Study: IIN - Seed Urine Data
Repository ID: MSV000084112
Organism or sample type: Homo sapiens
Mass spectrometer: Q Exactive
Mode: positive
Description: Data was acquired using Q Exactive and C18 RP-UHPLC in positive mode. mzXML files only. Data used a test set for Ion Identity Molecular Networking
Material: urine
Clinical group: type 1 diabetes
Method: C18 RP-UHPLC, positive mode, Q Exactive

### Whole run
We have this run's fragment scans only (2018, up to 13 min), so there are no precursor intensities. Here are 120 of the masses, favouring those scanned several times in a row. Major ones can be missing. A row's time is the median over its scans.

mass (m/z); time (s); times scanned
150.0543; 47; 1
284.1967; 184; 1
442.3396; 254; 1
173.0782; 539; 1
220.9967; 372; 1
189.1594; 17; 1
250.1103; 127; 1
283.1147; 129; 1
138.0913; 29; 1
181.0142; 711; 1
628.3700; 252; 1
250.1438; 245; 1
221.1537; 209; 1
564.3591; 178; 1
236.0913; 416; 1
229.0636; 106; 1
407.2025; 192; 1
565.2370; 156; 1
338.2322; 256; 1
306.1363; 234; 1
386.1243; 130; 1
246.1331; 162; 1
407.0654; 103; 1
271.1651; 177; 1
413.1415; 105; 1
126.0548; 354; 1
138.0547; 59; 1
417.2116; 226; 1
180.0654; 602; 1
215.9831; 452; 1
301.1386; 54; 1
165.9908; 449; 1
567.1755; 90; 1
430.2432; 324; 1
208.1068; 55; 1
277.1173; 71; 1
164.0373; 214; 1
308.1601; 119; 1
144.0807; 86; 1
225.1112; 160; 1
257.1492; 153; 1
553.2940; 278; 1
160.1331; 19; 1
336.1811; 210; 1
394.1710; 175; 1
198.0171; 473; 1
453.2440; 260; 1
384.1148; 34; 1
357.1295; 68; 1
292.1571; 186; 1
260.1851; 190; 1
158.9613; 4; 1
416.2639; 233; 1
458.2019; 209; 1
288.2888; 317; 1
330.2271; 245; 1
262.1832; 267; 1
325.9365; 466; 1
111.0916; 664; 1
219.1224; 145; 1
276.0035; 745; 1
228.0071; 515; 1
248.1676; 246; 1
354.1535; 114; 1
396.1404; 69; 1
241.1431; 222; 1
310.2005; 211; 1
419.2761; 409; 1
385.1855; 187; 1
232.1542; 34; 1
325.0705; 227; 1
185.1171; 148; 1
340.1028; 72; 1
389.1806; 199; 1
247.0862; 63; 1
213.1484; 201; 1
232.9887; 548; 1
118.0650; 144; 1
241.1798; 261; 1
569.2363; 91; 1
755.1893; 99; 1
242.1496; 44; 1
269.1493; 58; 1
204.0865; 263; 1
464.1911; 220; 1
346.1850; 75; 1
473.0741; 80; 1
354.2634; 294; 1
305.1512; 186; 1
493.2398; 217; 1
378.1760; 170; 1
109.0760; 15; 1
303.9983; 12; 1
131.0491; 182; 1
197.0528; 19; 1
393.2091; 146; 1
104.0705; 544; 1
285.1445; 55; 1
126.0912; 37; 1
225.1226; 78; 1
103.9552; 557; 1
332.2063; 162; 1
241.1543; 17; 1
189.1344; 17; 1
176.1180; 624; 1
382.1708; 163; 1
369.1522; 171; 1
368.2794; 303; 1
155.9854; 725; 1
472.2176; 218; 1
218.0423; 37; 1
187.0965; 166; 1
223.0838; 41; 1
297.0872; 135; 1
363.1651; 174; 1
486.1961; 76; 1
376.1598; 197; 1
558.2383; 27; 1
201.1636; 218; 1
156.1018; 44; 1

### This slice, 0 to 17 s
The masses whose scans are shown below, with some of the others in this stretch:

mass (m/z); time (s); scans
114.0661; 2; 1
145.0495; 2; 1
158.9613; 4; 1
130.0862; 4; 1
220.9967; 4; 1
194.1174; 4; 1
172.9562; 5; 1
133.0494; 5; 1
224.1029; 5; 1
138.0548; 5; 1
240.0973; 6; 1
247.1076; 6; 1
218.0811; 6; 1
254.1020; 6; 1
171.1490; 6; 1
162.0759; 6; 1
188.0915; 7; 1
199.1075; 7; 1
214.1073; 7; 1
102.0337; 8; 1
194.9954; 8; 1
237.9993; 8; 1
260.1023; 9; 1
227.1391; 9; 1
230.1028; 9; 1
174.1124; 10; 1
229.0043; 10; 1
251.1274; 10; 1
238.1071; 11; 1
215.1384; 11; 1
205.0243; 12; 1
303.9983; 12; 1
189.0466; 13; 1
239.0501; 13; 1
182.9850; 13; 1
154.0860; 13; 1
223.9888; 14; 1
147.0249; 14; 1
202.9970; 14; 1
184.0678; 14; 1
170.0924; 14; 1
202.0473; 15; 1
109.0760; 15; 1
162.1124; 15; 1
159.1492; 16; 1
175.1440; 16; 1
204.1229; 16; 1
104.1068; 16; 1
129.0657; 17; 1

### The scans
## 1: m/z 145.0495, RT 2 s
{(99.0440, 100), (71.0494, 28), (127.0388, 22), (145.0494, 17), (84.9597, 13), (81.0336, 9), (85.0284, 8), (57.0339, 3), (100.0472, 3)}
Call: Composition C6H9O4+; not identified further.

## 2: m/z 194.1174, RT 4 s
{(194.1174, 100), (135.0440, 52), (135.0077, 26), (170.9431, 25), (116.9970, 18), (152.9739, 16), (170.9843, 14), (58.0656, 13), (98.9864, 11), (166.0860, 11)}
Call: Mass differences fit C2H4 to 166.0860, C3H9N to 135.0440. Composition C11H16NO2+; not identified further.

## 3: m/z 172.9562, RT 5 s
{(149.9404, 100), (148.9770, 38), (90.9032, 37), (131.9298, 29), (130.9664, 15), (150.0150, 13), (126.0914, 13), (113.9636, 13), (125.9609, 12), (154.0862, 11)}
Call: Reads as inorganic or metal-containing ion.

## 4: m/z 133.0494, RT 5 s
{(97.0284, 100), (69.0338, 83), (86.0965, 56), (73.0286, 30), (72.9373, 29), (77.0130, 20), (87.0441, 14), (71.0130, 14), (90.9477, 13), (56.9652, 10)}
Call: Mass differences fit 2 H2O to 97.0284, CH2O2 to 87.0441, C2H4O2 to 73.0286, CH2O2 + H2O to 69.0338. Low-mass fragments fit 87.0441 C4H7O2+, 73.0286 C3H5O2+, 71.0130 C3H3O2+, 69.0338 C4H5O+.

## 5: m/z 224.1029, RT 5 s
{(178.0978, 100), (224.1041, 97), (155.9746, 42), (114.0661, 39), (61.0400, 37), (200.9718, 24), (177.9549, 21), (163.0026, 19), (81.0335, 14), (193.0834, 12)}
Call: Mass differences fit CH2O2 to 178.0978. Ion formula probably C10H14N3O3+. This ion alone may not settle the call.

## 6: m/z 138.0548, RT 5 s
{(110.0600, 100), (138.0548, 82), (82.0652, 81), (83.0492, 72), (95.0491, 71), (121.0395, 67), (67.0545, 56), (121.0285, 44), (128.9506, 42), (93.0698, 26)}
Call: Composition C7H8NO2+; not identified further.

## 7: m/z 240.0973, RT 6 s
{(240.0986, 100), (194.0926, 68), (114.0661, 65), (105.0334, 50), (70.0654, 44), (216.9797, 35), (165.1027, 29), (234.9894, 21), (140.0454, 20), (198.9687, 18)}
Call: Ion formula probably C10H14N3O4+.

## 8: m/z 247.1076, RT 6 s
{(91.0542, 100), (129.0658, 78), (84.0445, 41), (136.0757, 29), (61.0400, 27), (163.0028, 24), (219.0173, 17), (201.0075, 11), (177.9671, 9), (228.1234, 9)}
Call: Likely Antineoplaston A10, O=C1CCC(NC(=O)Cc2ccccc2)C(=O)N1 or a close isomer (C13H14N2O3, [M+H]+).
Structure candidates for C13H14N2O3 [M+H]+, most likely first:
41% Antineoplaston A10, O=C1CCC(NC(=O)Cc2ccccc2)C(=O)N1
4% O=C1CCC(NC(=O)C2=CC=CCC=C2)C(=O)N1
55% not listed

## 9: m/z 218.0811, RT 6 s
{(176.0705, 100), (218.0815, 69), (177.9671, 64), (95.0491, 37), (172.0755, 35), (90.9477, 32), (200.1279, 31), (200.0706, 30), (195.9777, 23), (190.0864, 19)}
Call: Mass differences fit H2O to 200.0706, CO to 190.0864, C2H2O to 176.0705, CH2O2 to 172.0755. Ion formula probably C12H12NO3+.

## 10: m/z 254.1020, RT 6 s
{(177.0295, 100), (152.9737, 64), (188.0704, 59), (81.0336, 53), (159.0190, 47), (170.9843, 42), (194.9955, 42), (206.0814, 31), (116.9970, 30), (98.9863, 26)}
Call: Probably not a sample metabolite as such: calcium adduct ion, CaC6H20N3O5+.

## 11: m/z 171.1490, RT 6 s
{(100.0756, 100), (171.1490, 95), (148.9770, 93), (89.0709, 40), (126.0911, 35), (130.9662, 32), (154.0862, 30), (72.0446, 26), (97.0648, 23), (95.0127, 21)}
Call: Mass differences fit C2H7N to 126.0911. Composition C9H19N2O+; not identified further. A better scan would help confirm this.

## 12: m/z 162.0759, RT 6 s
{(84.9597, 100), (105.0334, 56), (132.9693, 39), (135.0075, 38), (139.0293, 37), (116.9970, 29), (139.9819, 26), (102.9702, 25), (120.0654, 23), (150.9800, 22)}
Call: Mass differences fit C2H2O to 120.0654. Likely formula C6H11NO4 ([M+H]+, ion C6H12NO4+). Much of the strong signal is not assigned to this ion.

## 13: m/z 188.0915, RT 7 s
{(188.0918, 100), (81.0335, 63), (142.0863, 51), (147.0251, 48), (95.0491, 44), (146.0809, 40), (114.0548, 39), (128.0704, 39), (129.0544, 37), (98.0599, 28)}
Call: Mass differences fit C2H2O to 146.0809, CH2O2 to 142.0863, C2H4O2 to 128.0704. Likely formula C8H13NO4 ([M+H]+, ion C8H14NO4+).

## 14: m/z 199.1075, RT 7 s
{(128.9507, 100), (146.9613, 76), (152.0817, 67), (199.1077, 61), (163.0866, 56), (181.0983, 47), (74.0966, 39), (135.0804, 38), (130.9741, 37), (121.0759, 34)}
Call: Mass differences fit 2 H2O to 163.0866. Composition C9H15N2O3+; not identified further. A better scan would help confirm this.

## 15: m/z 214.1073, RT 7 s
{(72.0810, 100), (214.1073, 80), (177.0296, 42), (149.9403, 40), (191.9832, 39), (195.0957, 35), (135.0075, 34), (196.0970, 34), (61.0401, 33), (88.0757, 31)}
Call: Mass differences fit H2O to 196.0970. Ion formula probably C10H16NO4+.

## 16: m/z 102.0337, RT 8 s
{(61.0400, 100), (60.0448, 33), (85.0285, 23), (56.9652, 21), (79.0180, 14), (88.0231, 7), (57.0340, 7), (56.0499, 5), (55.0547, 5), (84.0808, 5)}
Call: Not annotated.

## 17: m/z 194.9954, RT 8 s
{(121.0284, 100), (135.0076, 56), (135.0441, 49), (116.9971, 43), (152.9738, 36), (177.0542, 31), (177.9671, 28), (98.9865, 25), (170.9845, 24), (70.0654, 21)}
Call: Probably not a sample metabolite as such: calcium adduct ion, CaC2H8N4O2Cl+.

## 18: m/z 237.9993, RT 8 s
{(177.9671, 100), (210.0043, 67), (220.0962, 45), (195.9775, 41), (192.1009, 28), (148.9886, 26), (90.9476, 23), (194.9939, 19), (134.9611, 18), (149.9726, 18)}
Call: Reads as inorganic or metal-containing ion.

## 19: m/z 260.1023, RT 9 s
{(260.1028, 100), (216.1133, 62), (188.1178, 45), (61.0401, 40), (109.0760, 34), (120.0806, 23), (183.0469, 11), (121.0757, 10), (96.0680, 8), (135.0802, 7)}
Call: C13H14N3O3+ fits the precursor's mass; [M+H]+ of C13H13N3O3. Structure not assigned.

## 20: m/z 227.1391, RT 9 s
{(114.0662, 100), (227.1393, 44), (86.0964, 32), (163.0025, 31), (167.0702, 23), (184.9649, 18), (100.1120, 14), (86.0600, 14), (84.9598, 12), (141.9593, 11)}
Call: Ion formula probably C11H19N2O3+. This ion alone may not settle the call.

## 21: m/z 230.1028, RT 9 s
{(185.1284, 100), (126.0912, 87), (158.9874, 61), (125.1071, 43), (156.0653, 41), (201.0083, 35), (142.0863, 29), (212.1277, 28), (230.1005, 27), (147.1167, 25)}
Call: Low-mass fragments fit 142.0863 C7H12NO2+, 126.0912 C7H12NO+, 125.1071 C7H13N2+.

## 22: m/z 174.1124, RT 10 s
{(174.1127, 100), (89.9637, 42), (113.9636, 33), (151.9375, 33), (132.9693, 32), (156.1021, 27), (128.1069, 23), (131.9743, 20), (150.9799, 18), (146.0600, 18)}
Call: Mass differences fit H2O to 156.1021, CH2O2 to 128.1069. Likely formula C8H15NO3 ([M+H]+, ion C8H16NO3+).

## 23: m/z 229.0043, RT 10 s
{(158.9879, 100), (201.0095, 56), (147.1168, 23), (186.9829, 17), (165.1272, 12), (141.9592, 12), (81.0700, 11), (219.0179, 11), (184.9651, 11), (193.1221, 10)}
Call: Mass differences fit CO to 201.0095.

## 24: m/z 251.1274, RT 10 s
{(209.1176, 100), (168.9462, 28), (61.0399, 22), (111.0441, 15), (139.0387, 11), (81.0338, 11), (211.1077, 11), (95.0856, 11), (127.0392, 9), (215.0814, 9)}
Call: Composition C14H19O4+; not identified further.
Structure candidates for C14H20O5 [M+H-H2O]+, most likely first:
17% CCCCCc1oc(CCC(=O)O)c(C(=O)O)c1C
83% not listed

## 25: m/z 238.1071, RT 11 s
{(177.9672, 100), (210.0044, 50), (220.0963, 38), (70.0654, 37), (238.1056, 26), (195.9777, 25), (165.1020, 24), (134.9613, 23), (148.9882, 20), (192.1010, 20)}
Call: Mass differences fit H2O to 220.0963, CH2O2 to 192.1010. Likely formula C12H15NO4 ([M+H]+, ion C12H16NO4+). Much of the strong signal is not assigned to this ion.

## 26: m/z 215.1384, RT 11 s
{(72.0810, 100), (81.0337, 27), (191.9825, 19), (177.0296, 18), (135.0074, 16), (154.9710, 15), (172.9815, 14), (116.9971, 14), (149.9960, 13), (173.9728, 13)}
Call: Ion formula probably C10H19N2O3+. A better scan would help confirm this.

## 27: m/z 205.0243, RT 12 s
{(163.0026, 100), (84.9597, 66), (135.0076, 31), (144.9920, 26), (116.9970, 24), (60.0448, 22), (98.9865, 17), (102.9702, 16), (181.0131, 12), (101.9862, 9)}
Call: Probably not a sample metabolite as such: calcium adduct ion, CaC3H9N4O4+.

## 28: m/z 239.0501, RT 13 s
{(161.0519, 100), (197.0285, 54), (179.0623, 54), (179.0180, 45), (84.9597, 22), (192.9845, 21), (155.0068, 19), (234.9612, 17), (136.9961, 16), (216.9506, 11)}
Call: Unassigned.

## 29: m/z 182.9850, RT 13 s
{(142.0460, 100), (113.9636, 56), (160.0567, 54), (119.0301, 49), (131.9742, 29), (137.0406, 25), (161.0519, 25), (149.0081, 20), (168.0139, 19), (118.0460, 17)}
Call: Reads as inorganic or metal-containing ion. A better scan would help confirm this.

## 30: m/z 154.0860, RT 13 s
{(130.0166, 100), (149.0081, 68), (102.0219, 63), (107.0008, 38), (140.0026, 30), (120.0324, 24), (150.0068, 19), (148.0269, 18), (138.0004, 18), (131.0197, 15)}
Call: Composition C8H12NO2+; not identified further. A better scan would help confirm this. Much of the strong signal is not assigned to this ion.

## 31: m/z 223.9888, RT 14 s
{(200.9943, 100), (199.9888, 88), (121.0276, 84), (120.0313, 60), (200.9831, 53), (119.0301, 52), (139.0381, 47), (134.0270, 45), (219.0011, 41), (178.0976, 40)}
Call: Reads as inorganic or metal-containing ion. A better scan would help confirm this.

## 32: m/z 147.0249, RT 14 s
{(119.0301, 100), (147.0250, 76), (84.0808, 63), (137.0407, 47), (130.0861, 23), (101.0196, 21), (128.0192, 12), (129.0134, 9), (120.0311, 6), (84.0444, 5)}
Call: Probably not a sample metabolite as such: magnesium adduct ion, MgC2H7N2O4+.

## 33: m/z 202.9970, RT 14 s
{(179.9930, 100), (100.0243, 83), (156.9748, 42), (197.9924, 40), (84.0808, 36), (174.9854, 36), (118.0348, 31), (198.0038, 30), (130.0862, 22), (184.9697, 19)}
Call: Not annotated.

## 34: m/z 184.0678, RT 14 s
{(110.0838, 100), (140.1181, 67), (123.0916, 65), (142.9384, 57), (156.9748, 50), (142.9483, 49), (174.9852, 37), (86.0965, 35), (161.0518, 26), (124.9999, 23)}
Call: Low-mass fragments fit 123.0916 C7H11N2+.

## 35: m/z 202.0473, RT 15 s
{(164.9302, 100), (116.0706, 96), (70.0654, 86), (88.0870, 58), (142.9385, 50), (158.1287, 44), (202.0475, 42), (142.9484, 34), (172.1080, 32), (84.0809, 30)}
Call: Composition C9H9NNaO3+; not identified further. This ion alone may not settle the call. Much of the strong signal is not assigned to this ion.

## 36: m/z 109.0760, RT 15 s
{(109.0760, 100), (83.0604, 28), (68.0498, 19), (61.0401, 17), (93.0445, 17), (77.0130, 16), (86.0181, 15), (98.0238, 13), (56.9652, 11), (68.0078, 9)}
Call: Composition C6H9N2+; not identified further.

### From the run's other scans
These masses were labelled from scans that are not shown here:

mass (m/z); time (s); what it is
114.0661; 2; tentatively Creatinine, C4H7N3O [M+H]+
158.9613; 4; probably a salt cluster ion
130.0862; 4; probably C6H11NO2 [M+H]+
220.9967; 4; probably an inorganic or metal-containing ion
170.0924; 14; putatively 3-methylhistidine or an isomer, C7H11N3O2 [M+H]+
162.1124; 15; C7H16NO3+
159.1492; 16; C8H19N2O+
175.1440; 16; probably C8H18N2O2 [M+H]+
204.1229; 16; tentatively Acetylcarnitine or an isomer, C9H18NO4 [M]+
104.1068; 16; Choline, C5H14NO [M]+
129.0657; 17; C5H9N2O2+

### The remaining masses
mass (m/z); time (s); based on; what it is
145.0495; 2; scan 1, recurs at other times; C6H9O4+ (perhaps background, or a peak's tail)
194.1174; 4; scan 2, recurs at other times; probably C11H16NO2+ (perhaps background, or a peak's tail)
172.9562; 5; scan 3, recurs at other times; probably an inorganic or metal-containing ion (perhaps background, or a peak's tail)
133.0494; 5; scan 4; unassigned
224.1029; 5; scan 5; tentatively C10H14N3O3+
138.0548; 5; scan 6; C7H8NO2+
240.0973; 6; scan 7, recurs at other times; tentatively C10H14N3O4+ (perhaps background, or a peak's tail)
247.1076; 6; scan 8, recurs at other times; likely Antineoplaston A10 or an isomer, C13H14N2O3 [M+H]+ (perhaps background, or a peak's tail)
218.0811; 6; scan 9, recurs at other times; tentatively C12H12NO3+ (perhaps background, or a peak's tail)
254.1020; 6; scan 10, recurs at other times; probably a calcium adduct ion (perhaps background, or a peak's tail)
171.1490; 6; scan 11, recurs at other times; probably C9H19N2O+ (perhaps background, or a peak's tail)
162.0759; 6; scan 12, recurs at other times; probably C6H11NO4 [M+H]+ (the spectrum may be mixed) (perhaps background, or a peak's tail)
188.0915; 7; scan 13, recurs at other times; probably C8H13NO4 [M+H]+ (perhaps background, or a peak's tail)
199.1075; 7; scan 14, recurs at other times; probably C9H15N2O3+ (perhaps background, or a peak's tail)
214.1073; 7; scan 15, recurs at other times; tentatively C10H16NO4+ (perhaps background, or a peak's tail)
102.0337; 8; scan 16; unassigned
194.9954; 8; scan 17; probably a calcium adduct ion
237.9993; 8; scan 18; probably an inorganic or metal-containing ion
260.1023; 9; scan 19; probably C13H13N3O3 [M+H]+
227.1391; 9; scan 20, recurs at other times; tentatively C11H19N2O3+ (perhaps background, or a peak's tail)
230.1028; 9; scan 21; unassigned
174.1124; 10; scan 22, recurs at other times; probably C8H15NO3 [M+H]+ (perhaps background, or a peak's tail)
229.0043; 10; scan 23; unassigned
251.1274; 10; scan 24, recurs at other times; C14H19O4+ (perhaps background, or a peak's tail)
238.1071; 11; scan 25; probably C12H15NO4 [M+H]+ (the spectrum may be mixed)
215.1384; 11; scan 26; tentatively C10H19N2O3+
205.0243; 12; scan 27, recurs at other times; probably a calcium adduct ion (perhaps background, or a peak's tail)
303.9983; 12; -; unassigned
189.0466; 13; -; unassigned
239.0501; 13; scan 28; unassigned
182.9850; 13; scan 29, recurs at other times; probably an inorganic or metal-containing ion (perhaps background, or a peak's tail)
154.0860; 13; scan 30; probably C8H12NO2+ (the spectrum may be mixed)
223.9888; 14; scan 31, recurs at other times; probably an inorganic or metal-containing ion (perhaps background, or a peak's tail)
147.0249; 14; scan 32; probably a magnesium adduct ion
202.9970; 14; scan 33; unassigned
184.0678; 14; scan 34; unassigned
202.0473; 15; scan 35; probably C9H9NNaO3+ (the spectrum may be mixed)
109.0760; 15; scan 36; probably C6H9N2+